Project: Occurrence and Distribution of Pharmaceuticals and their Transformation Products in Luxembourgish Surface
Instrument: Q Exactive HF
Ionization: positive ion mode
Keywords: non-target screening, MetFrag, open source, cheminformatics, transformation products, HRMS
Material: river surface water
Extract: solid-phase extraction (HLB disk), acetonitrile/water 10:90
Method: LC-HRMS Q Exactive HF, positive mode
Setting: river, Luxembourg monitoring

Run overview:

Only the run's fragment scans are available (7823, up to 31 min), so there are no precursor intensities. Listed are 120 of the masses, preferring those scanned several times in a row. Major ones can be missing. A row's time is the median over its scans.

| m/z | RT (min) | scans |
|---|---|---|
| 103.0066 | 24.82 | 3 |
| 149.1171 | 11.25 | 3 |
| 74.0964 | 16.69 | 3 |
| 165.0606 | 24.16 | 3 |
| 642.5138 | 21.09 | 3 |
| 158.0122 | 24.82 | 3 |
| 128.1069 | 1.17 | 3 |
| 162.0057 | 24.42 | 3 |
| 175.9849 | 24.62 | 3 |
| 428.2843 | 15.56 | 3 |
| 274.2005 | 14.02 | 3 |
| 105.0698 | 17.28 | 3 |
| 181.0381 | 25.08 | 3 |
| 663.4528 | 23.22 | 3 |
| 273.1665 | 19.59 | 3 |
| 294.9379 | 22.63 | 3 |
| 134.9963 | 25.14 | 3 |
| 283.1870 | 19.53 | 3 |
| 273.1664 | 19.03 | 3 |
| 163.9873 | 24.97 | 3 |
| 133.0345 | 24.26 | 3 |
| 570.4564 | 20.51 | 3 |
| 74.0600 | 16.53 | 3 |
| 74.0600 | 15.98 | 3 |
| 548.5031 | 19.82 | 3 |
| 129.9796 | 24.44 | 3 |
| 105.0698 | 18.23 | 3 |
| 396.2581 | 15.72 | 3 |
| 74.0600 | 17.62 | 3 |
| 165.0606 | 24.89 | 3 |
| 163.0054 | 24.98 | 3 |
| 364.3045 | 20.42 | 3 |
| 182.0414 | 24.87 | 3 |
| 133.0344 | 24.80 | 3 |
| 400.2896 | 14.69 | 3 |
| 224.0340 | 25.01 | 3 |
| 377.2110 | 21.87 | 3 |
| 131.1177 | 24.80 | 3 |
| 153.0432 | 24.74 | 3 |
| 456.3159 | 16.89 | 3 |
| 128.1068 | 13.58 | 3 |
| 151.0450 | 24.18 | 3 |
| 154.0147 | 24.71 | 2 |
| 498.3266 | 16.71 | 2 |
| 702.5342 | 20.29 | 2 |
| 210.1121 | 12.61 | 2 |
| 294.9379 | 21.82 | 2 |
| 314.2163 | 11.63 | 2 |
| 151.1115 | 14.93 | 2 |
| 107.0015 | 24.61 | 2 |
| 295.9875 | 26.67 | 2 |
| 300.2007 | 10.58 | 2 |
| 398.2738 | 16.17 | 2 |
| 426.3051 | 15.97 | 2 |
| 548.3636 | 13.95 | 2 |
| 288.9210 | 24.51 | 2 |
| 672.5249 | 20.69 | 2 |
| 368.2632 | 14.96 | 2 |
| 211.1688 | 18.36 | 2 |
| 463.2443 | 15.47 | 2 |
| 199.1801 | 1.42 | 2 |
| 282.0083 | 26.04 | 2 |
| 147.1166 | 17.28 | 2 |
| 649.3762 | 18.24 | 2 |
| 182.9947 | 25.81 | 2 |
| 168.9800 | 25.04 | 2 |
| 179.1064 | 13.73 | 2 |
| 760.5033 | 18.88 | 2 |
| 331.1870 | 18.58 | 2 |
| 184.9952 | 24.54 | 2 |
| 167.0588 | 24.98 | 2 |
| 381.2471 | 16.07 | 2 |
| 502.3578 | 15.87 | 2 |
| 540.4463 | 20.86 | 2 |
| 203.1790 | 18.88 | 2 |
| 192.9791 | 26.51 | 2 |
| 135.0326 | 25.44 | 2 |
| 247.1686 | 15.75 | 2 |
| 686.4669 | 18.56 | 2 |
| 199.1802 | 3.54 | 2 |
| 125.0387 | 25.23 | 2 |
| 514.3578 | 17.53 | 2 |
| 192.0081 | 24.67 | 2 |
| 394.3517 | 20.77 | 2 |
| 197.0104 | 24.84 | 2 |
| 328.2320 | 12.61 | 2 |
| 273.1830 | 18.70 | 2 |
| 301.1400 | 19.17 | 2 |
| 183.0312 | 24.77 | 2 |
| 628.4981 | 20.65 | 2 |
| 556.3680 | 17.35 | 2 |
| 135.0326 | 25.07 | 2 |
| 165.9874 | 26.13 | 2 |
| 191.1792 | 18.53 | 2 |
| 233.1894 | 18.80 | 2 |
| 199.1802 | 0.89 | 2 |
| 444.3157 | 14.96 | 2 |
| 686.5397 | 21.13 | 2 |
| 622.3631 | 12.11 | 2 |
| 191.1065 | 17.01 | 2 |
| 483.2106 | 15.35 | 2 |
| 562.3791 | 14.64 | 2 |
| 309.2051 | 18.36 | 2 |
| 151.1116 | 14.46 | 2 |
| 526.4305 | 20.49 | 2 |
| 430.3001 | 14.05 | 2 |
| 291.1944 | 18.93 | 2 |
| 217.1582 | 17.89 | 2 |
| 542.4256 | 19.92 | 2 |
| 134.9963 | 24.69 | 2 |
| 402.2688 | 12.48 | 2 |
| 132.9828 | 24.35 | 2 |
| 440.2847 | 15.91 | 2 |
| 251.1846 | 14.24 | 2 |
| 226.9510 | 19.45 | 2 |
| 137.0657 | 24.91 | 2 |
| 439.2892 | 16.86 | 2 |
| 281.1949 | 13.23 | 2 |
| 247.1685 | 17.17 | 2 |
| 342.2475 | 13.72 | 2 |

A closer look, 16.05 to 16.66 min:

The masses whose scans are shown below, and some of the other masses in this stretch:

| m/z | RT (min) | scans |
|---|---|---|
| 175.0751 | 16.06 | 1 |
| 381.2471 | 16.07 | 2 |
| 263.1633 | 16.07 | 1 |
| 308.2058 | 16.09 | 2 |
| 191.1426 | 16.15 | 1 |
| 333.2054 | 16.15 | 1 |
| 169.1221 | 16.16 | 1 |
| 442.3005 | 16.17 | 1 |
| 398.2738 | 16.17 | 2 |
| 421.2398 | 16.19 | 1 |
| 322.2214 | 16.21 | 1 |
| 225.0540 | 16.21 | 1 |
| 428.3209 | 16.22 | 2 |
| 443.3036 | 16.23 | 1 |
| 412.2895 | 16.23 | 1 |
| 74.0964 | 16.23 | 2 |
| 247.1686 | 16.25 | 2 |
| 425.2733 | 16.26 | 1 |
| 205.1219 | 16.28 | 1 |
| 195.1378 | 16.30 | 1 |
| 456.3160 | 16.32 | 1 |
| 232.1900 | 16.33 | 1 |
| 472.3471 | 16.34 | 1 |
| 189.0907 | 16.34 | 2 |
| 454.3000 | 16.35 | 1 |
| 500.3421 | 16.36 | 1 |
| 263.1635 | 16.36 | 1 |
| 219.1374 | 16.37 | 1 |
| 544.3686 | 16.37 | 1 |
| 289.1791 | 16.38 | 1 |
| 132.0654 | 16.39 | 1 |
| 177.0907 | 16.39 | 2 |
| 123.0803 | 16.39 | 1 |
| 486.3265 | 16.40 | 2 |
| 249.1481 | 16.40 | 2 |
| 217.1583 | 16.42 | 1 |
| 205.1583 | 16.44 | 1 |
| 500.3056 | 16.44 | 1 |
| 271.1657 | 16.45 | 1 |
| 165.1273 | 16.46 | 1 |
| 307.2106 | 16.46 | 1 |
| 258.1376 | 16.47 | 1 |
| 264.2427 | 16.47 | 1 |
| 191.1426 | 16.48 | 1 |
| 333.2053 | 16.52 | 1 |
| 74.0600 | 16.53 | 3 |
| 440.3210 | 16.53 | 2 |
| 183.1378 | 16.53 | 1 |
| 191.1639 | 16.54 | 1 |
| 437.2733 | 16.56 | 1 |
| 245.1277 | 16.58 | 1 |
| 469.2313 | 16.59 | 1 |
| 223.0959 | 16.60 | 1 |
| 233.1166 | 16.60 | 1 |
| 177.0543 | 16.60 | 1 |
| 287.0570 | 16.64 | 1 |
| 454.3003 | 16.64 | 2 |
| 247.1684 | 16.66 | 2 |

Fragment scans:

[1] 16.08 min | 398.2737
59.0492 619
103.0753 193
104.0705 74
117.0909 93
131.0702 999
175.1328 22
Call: C18H40NO8+; most likely C18H36O8 as [M+NH4]+. No structure assigned. Class: Organooxygen compounds.
Chance of each structure for C18H36O8 [M+NH4]+: CC(O)COC(C)COC(C)COC(C)COC(C)COC(C)C(=O)O (in silico) 20%; CC(O)COC(C)COC(C)COC(C)C(=O)OC(C)COC(C)CO 3%; not listed 77%
Fragment ions: 131.0702 = C6H11O3+; 117.0909 = C6H13O2+; 103.0753 = C5H11O2+; 59.0492 = C3H7O+

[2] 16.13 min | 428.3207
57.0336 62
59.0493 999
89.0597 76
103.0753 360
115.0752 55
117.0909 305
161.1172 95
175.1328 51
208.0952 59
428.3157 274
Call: C20H46NO8+; most likely C20H42O8 as [M+NH4]+. No structure assigned.
Chance of each structure for C20H42O8 [M+NH4]+: CC(O)COC(C)COC(C)COC(C)COC(C)COC(C)COCCO (in silico) 13%; CC(CO)OCC(C)OCC(C)OCC(C)OCC(C)OCC(C)OCCO (in silico) 4%; not listed 83%
Fragment ions: 175.1328 = C9H19O3+; 161.1172 = C8H17O3+; 117.0909 = C6H13O2+; 115.0752 = C6H11O2+; 103.0753 = C5H11O2+; 89.0597 = C4H9O2+; 59.0493 = C3H7O+; 57.0336 = C3H5O+

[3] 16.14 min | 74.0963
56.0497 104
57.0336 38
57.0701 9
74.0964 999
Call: Best ion formula, uncertain: C4H12N+. Possibly formed in the source.

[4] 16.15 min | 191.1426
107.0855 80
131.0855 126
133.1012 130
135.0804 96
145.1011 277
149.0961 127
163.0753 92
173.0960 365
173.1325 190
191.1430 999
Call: Ion formula C13H19O+; adduct and structure open.
Fragment ions: 191.1430 = C13H19O+ precursor; 173.1325 = C13H17+; 149.0961 = C10H13O+; 145.1011 = C11H13+; 135.0804 = C9H11O+; 133.1012 = C10H13+; 131.0855 = C10H11+; 107.0855 = C8H11+

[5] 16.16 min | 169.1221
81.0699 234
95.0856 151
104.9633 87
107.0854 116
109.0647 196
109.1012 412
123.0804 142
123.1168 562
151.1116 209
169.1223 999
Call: Ion formula C10H17O2+; adduct and structure open.
Fragment ions: 169.1223 = C10H17O2+ precursor; 151.1116 = C10H15O+; 123.1168 = C9H15+; 123.0804 = C8H11O+; 109.1012 = C8H13+; 109.0647 = C7H9O+; 107.0854 = C8H11+; 95.0856 = C7H11+; 81.0699 = C6H9+

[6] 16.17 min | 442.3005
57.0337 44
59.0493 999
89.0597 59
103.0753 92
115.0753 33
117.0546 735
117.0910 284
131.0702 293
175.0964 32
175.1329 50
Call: C20H44NO9+; most likely C20H40O9 as [M+NH4]+. No structure assigned.
Fragment ions: 175.1329 = C9H19O3+; 131.0702 = C6H11O3+; 117.0910 = C6H13O2+; 117.0546 = C5H9O3+; 103.0753 = C5H11O2+; 89.0597 = C4H9O2+; 59.0493 = C3H7O+; 57.0337 = C3H5O+

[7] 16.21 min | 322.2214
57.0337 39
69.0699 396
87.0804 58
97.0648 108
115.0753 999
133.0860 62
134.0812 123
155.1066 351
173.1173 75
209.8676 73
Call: C15H32NO6+; most likely C15H28O6 as [M+NH4]+. No structure assigned.
Fragment ions: 173.1173 = C9H17O3+; 155.1066 = C9H15O2+; 133.0860 = C6H13O3+; 115.0753 = C6H11O2+; 97.0648 = C6H9O+; 87.0804 = C5H11O+; 69.0699 = C5H9+

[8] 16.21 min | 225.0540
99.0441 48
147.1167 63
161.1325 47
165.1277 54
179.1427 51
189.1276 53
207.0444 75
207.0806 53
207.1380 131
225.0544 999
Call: Ion formula C14H9O3+; adduct and structure open. Possibly formed in the source.

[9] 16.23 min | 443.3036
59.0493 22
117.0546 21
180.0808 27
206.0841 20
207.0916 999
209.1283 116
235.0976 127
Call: Best ion formula, uncertain: C20H44NO9+. The selected precursor is its M+1 isotope peak.

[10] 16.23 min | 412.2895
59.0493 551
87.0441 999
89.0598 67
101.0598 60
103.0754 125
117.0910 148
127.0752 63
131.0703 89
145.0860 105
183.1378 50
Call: C19H42NO8+; most likely C19H38O8 as [M+NH4]+. No structure assigned.
Fragment ions: 183.1378 = C11H19O2+; 145.0860 = C7H13O3+; 131.0703 = C6H11O3+; 127.0752 = C7H11O2+; 117.0910 = C6H13O2+; 103.0754 = C5H11O2+; 101.0598 = C5H9O2+; 89.0598 = C4H9O2+; 87.0441 = C4H7O2+; 59.0493 = C3H7O+

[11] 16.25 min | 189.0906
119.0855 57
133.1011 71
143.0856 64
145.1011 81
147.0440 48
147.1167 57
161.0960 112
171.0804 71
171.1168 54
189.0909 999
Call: Ion formula C12H13O2+; adduct and structure open.
Fragment ions: 189.0909 = C12H13O2+ precursor; 171.0804 = C12H11O+; 161.0960 = C11H13O+; 147.0440 = C9H7O2+; 145.1011 = C11H13+; 143.0856 = C11H11+; 133.1011 = C10H13+; 119.0855 = C9H11+

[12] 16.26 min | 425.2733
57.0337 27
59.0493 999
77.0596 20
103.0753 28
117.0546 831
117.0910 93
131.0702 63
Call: C20H41O9+; most likely C20H40O9 as [M+H]+. No structure assigned.
Chance of each structure for C20H40O9 [M+H]+: CC(O)COC(C)COC(C)COC(C)COC(C)COC(C)COCC(=O)O (in silico) 8%; CC(CO)OCC(C)OCC(C)OCC(C)OCC(C)OCC(C)OCC(=O)O (in silico) 7%; CC(O)COC(C)COC(C)COC(C)COC(C)COC(C)COC(=O)CO (in silico) 3%; COC(C)COC(C)COC(C)COC(=O)OCC(C)OCC(C)OCC(C)O 3%; not listed 79%
Fragment ions: 131.0702 = C6H11O3+; 117.0910 = C6H13O2+; 117.0546 = C5H9O3+; 59.0493 = C3H7O+

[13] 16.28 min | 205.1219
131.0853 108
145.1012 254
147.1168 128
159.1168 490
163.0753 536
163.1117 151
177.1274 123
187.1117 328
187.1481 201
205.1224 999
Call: Ion formula C13H17O2+; adduct and structure open.
Fragment ions: 205.1224 = C13H17O2+ precursor; 187.1117 = C13H15O+; 177.1274 = C12H17O+; 163.1117 = C11H15O+; 163.0753 = C10H11O2+; 159.1168 = C12H15+; 147.1168 = C11H15+; 145.1012 = C11H13+; 131.0853 = C10H11+

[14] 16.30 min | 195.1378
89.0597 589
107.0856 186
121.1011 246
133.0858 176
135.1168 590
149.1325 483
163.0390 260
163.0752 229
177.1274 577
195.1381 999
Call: C12H19O2+; most likely C12H18O2 as [M+H]+. No structure assigned.
Fragment ions: 195.1381 = C12H19O2+ precursor; 177.1274 = C12H17O+; 149.1325 = C11H17+; 135.1168 = C10H15+; 121.1011 = C9H13+; 107.0856 = C8H11+

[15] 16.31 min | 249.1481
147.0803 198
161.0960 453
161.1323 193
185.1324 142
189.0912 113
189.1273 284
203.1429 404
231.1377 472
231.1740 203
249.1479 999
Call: C15H21O3+; most likely C15H20O3 as [M+H]+. No structure assigned. Class: Prenol lipids.
Fragment ions: 249.1479 = C15H21O3+ precursor; 231.1377 = C15H19O2+; 203.1429 = C14H19O+; 189.1273 = C13H17O+; 189.0912 = C12H13O2+; 185.1324 = C14H17+; 161.1323 = C12H17+; 161.0960 = C11H13O+; 147.0803 = C10H11O+

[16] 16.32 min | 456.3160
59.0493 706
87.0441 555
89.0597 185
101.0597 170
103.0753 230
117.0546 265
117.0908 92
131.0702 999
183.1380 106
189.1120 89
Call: C21H46NO9+; most likely C21H42O9 as [M+NH4]+. No structure assigned.
Fragment ions: 189.1120 = C9H17O4+; 183.1380 = C11H19O2+; 131.0702 = C6H11O3+; 117.0908 = C6H13O2+; 117.0546 = C5H9O3+; 103.0753 = C5H11O2+; 101.0597 = C5H9O2+; 89.0597 = C4H9O2+; 87.0441 = C4H7O2+; 59.0493 = C3H7O+

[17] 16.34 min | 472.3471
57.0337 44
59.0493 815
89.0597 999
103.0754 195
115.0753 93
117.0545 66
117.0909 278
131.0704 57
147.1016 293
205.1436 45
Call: C22H50NO9+; most likely C22H46O9 as [M+NH4]+. No structure assigned.
Fragment ions: 205.1436 = C10H21O4+; 147.1016 = C7H15O3+; 131.0704 = C6H11O3+; 117.0909 = C6H13O2+; 117.0545 = C5H9O3+; 115.0753 = C6H11O2+; 103.0754 = C5H11O2+; 89.0597 = C4H9O2+; 59.0493 = C3H7O+; 57.0337 = C3H5O+

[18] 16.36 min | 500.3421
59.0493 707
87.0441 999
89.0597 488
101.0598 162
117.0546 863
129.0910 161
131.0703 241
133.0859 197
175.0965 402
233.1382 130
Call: C23H50NO10+; most likely C23H46O10 as [M+NH4]+. No structure assigned.
Fragment ions: 233.1382 = C11H21O5+; 175.0965 = C8H15O4+; 133.0859 = C6H13O3+; 131.0703 = C6H11O3+; 129.0910 = C7H13O2+; 117.0546 = C5H9O3+; 101.0598 = C5H9O2+; 89.0597 = C4H9O2+; 87.0441 = C4H7O2+; 59.0493 = C3H7O+

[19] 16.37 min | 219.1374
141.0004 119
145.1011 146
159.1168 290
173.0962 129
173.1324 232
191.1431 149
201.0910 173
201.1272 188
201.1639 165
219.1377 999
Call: Ion formula C14H19O2+; adduct and structure open.
Fragment ions: 219.1377 = C14H19O2+ precursor; 201.1272 = C14H17O+; 191.1431 = C13H19O+; 173.1324 = C13H17+; 173.0962 = C12H13O+; 159.1168 = C12H15+; 145.1011 = C11H13+

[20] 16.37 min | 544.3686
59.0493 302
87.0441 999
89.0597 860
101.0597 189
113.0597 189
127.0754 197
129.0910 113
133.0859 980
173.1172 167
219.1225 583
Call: C25H54NO11+; most likely C25H50O11 as [M+NH4]+. No structure assigned.
Fragment ions: 219.1225 = C10H19O5+; 173.1172 = C9H17O3+; 133.0859 = C6H13O3+; 129.0910 = C7H13O2+; 127.0754 = C7H11O2+; 113.0597 = C6H9O2+; 101.0597 = C5H9O2+; 89.0597 = C4H9O2+; 87.0441 = C4H7O2+; 59.0493 = C3H7O+

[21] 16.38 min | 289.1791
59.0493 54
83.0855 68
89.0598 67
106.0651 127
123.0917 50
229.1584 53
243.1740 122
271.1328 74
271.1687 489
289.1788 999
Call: Ion formula C18H25O3+; adduct and structure open.
Fragment ions: 289.1788 = C18H25O3+ precursor; 271.1687 = C18H23O2+; 243.1740 = C17H23O+; 229.1584 = C16H21O+; 83.0855 = C6H11+; 59.0493 = C3H7O+

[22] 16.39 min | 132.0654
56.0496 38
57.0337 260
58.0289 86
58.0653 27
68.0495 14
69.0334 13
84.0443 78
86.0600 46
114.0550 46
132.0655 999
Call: Ion formula C5H10NO3+; adduct and structure open.
Fragment ions: 132.0655 = C5H10NO3+ precursor; 114.0550 = C5H8NO2+; 86.0600 = C4H8NO+; 84.0443 = C4H6NO+; 69.0334 = C4H5O+; 68.0495 = C4H6N+; 58.0653 = C3H8N+; 58.0289 = C2H4NO+; 57.0337 = C3H5O+; 56.0496 = C3H6N+

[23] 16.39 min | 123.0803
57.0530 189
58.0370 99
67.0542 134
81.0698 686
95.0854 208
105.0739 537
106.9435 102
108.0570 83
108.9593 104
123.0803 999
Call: C8H11O+; most likely C8H10O as [M+H]+. No structure assigned.

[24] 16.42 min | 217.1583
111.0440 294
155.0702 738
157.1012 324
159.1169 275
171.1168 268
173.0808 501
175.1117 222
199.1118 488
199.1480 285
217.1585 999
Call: Ion formula C15H21O+; adduct and structure open.
Fragment ions: 217.1585 = C15H21O+ precursor; 199.1480 = C15H19+; 175.1117 = C12H15O+; 171.1168 = C13H15+; 159.1169 = C12H15+; 157.1012 = C12H13+

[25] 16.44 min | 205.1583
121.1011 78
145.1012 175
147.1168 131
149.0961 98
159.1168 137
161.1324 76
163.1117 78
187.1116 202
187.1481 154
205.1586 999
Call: Ion formula C14H21O+; adduct and structure open.
Fragment ions: 205.1586 = C14H21O+ precursor; 187.1481 = C14H19+; 163.1117 = C11H15O+; 161.1324 = C12H17+; 159.1168 = C12H15+; 149.0961 = C10H13O+; 147.1168 = C11H15+; 145.1012 = C11H13+; 121.1011 = C9H13+

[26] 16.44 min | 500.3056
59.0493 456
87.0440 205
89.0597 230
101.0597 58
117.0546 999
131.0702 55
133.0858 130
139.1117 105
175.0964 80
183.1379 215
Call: C22H46NO11+; most likely C22H42O11 as [M+NH4]+. No structure assigned.
Fragment ions: 183.1379 = C11H19O2+; 175.0964 = C8H15O4+; 139.1117 = C9H15O+; 133.0858 = C6H13O3+; 131.0702 = C6H11O3+; 117.0546 = C5H9O3+; 101.0597 = C5H9O2+; 89.0597 = C4H9O2+; 87.0440 = C4H7O2+; 59.0493 = C3H7O+

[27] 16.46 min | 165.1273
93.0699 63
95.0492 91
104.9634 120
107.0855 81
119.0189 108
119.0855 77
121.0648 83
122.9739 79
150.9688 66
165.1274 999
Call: Ion formula C11H17O+; adduct and structure open.
Fragment ions: 165.1274 = C11H17O+ precursor; 121.0648 = C8H9O+; 119.0855 = C9H11+; 107.0855 = C8H11+; 95.0492 = C6H7O+; 93.0699 = C7H9+

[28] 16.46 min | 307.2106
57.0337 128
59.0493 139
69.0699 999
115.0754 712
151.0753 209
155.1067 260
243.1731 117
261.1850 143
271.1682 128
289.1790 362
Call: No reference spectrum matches. No formula scored well. Small ions: 69.0699 C5H9+, 59.0493 C3H7O+, 57.0337 C3H5O+.

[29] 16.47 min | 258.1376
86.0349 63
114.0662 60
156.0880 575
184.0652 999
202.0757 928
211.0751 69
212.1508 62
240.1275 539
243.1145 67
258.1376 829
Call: C10H19N5OS, seen as [M+H]+. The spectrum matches Terbutrynesulfoxide, CCNc1nc(NC(C)(C)C)nc(S(C)=O)n1 (MSI level 2). Isomers are not excluded.
Fragment ions: 258.1376 = C10H20N5OS+ precursor; 240.1275 = C10H18N5S+; 212.1508 = C9H18N5O+; 202.0757 = C6H12N5OS+ (piece *Nc1nc(NCC)nc(S(C)=O)n1); 184.0652 = C6H10N5S+; 156.0880 = C5H10N5O+; 114.0662 = C4H8N3O+

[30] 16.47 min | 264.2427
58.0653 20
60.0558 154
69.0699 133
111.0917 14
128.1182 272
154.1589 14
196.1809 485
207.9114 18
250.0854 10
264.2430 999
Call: C16H30N3+; most likely C16H29N3 as [M+H]+. No structure assigned.
Chance of each structure for C16H29N3 [M+H]+: 1,2,3-tris(3-methylbut-2-enyl)guanidine, CC(C)=CCN=C(NCC=C(C)C)NCC=C(C)C 15%; CC(C)=CCNC(=N)N(CC=C(C)C)CC=C(C)C (in silico) 4%; not listed 81%
Fragment ions: 264.2430 = C16H30N3+ precursor; 196.1809 = C11H22N3+; 128.1182 = C6H14N3+; 69.0699 = C5H9+; 58.0653 = C3H8N+

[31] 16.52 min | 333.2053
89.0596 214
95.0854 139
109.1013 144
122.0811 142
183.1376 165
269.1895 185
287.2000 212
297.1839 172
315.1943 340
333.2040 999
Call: Ion formula C20H29O4+; adduct and structure open.
Fragment ions: 333.2040 = C20H29O4+ precursor; 315.1943 = C20H27O3+; 297.1839 = C20H25O2+; 287.2000 = C19H27O2+; 269.1895 = C19H25O+; 183.1376 = C11H19O2+; 109.1013 = C8H13+; 95.0854 = C7H11+

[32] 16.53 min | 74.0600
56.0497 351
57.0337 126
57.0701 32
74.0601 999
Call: C3H8NO+; most likely C3H7NO as [M+H]+. No structure assigned.
Chance of each structure for C3H7NO [M+H]+: Aminoacetone, CC(=O)CN 32%; not listed 68%
Fragment ions: 74.0601 = C3H8NO+ precursor; 57.0337 = C3H5O+; 56.0497 = C3H6N+

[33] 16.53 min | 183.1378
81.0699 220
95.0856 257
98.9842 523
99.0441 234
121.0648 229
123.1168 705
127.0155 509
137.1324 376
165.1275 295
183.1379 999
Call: C11H19O2+; most likely C11H18O2 as [M+H]+. No structure assigned.
Chance of each structure for C11H18O2 [M+H]+: 6-(3-hexenyl)tetrahydro-2H-pyran-2-one, CCC=CCCC1CCCC(=O)O1 15%; 4-Hydroxy-4-methyl-7-decenoic acid gamma-lactone, CCC=CCCC1(C)CCC(=O)O1 6%; not listed 79%
Fragment ions: 183.1379 = C11H19O2+ precursor; 165.1275 = C11H17O+; 137.1324 = C10H17+; 123.1168 = C9H15+; 121.0648 = C8H9O+; 99.0441 = C5H7O2+; 95.0856 = C7H11+; 81.0699 = C6H9+

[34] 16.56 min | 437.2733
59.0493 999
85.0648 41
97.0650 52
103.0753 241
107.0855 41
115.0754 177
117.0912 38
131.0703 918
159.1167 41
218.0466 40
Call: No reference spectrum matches. Candidate ion formulas, none certain: C21H41O9+ 0.56. The first would be C21H40O9 as [M+H]+. If C21H41O9+: fragment formulas: 159.1167 C12H15+, 131.0703 C6H11O3+, 115.0754 C6H11O2+, 107.0855 C8H11+, 103.0753 C5H11O2+, 97.0650 C6H9O+, 85.0648 C5H9O+, 59.0493 C3H7O+.

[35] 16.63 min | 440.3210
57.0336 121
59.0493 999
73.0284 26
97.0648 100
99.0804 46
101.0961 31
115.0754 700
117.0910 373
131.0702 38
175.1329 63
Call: C21H46NO8+; most likely C21H42O8 as [M+NH4]+. No structure assigned.
Chance of each structure for C21H42O8 [M+NH4]+: CC(O)COC(C)COC(C)COC(C)COC(C)COC(C)COCC1CO1 (in silico) 10%; CC(=O)COC(C)COC(C)COC(C)COC(C)COC(C)COC(C)CO (in silico) 3%; not listed 87%
Fragment ions: 175.1329 = C9H19O3+; 117.0910 = C6H13O2+; 115.0754 = C6H11O2+; 99.0804 = C6H11O+; 97.0648 = C6H9O+; 59.0493 = C3H7O+; 57.0336 = C3H5O+

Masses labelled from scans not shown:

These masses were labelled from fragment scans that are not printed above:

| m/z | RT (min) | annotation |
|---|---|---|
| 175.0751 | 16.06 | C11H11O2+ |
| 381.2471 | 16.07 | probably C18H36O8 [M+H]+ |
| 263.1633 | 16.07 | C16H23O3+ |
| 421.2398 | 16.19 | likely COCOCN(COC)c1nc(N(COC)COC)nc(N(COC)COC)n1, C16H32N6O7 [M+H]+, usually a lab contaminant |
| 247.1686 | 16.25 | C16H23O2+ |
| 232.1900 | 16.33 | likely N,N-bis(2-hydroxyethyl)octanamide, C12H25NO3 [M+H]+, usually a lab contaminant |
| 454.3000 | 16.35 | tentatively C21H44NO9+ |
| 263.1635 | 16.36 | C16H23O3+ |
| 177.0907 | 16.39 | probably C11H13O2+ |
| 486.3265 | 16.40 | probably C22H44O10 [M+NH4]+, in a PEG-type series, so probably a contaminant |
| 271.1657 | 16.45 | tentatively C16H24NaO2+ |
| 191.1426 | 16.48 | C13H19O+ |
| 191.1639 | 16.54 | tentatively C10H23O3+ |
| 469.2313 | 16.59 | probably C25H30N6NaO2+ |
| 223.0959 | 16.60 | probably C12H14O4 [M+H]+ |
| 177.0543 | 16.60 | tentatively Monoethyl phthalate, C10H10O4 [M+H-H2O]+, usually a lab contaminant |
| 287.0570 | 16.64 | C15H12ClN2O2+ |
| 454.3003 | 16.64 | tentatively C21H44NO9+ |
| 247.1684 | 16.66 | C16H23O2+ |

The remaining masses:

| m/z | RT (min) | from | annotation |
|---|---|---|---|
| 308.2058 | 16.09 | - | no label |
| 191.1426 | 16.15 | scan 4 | C13H19O+ |
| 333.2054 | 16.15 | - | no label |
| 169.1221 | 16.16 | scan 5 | C10H17O2+ |
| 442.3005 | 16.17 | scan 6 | probably C20H40O9 [M+NH4]+, in a PEG-type series, so probably a contaminant |
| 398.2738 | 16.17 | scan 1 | probably C18H36O8 [M+NH4]+, in a PEG-type series, so probably a contaminant |
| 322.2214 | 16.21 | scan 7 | probably C15H28O6 [M+NH4]+ |
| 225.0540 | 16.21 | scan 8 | probably C14H9O3+ |
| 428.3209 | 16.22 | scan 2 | probably C20H42O8 [M+NH4]+ |
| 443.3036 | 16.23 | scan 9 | perhaps an isotope peak of C20H44NO9+ |
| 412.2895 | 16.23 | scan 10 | probably C19H38O8 [M+NH4]+ |
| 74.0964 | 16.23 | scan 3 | tentatively C4H12N+ |
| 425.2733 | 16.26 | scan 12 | probably C20H40O9 [M+H]+ |
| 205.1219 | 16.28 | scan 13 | C13H17O2+ |
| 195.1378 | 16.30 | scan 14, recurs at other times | probably C12H18O2 [M+H]+ (perhaps background, or a peak's tail) |
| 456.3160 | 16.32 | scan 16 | probably C21H42O9 [M+NH4]+ |
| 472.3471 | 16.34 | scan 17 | probably C22H46O9 [M+NH4]+ |
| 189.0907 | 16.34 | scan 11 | C12H13O2+ |
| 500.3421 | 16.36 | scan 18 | probably C23H46O10 [M+NH4]+ |
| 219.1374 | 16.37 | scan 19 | C14H19O2+ |
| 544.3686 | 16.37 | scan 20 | probably C25H50O11 [M+NH4]+ |
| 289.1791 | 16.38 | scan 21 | C18H25O3+ |
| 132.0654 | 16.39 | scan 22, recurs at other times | C5H10NO3+ (perhaps background, or a peak's tail) |
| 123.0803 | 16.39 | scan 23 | probably C8H10O [M+H]+ |
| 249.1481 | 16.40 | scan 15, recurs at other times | probably C15H20O3 [M+H]+ (perhaps background, or a peak's tail) |
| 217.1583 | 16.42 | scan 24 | C15H21O+ |
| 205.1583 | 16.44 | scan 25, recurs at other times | C14H21O+ (perhaps background, or a peak's tail) |
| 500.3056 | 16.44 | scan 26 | probably C22H42O11 [M+NH4]+ |
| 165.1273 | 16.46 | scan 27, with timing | probably [M+H-H2O]+ of the molecule that gives 183.1378 (C11H18O2) |
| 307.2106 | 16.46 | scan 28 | no label |
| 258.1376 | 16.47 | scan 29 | putatively Terbutrynesulfoxide, C10H19N5OS [M+H]+ |
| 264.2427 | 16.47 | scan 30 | probably C16H29N3 [M+H]+ |
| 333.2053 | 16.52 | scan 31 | C20H29O4+ |
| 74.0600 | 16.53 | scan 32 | probably C3H7NO [M+H]+ |
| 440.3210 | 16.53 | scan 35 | probably C21H42O8 [M+NH4]+ |
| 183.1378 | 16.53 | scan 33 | probably C11H18O2 [M+H]+ |
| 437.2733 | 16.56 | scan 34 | no label |
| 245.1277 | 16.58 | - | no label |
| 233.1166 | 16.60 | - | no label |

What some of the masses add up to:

- At 16.53 min, 2 masses probably come from one molecule, C11H18O2: 183.1378 [M+H]+ and 165.1273 [M+H-H2O]+.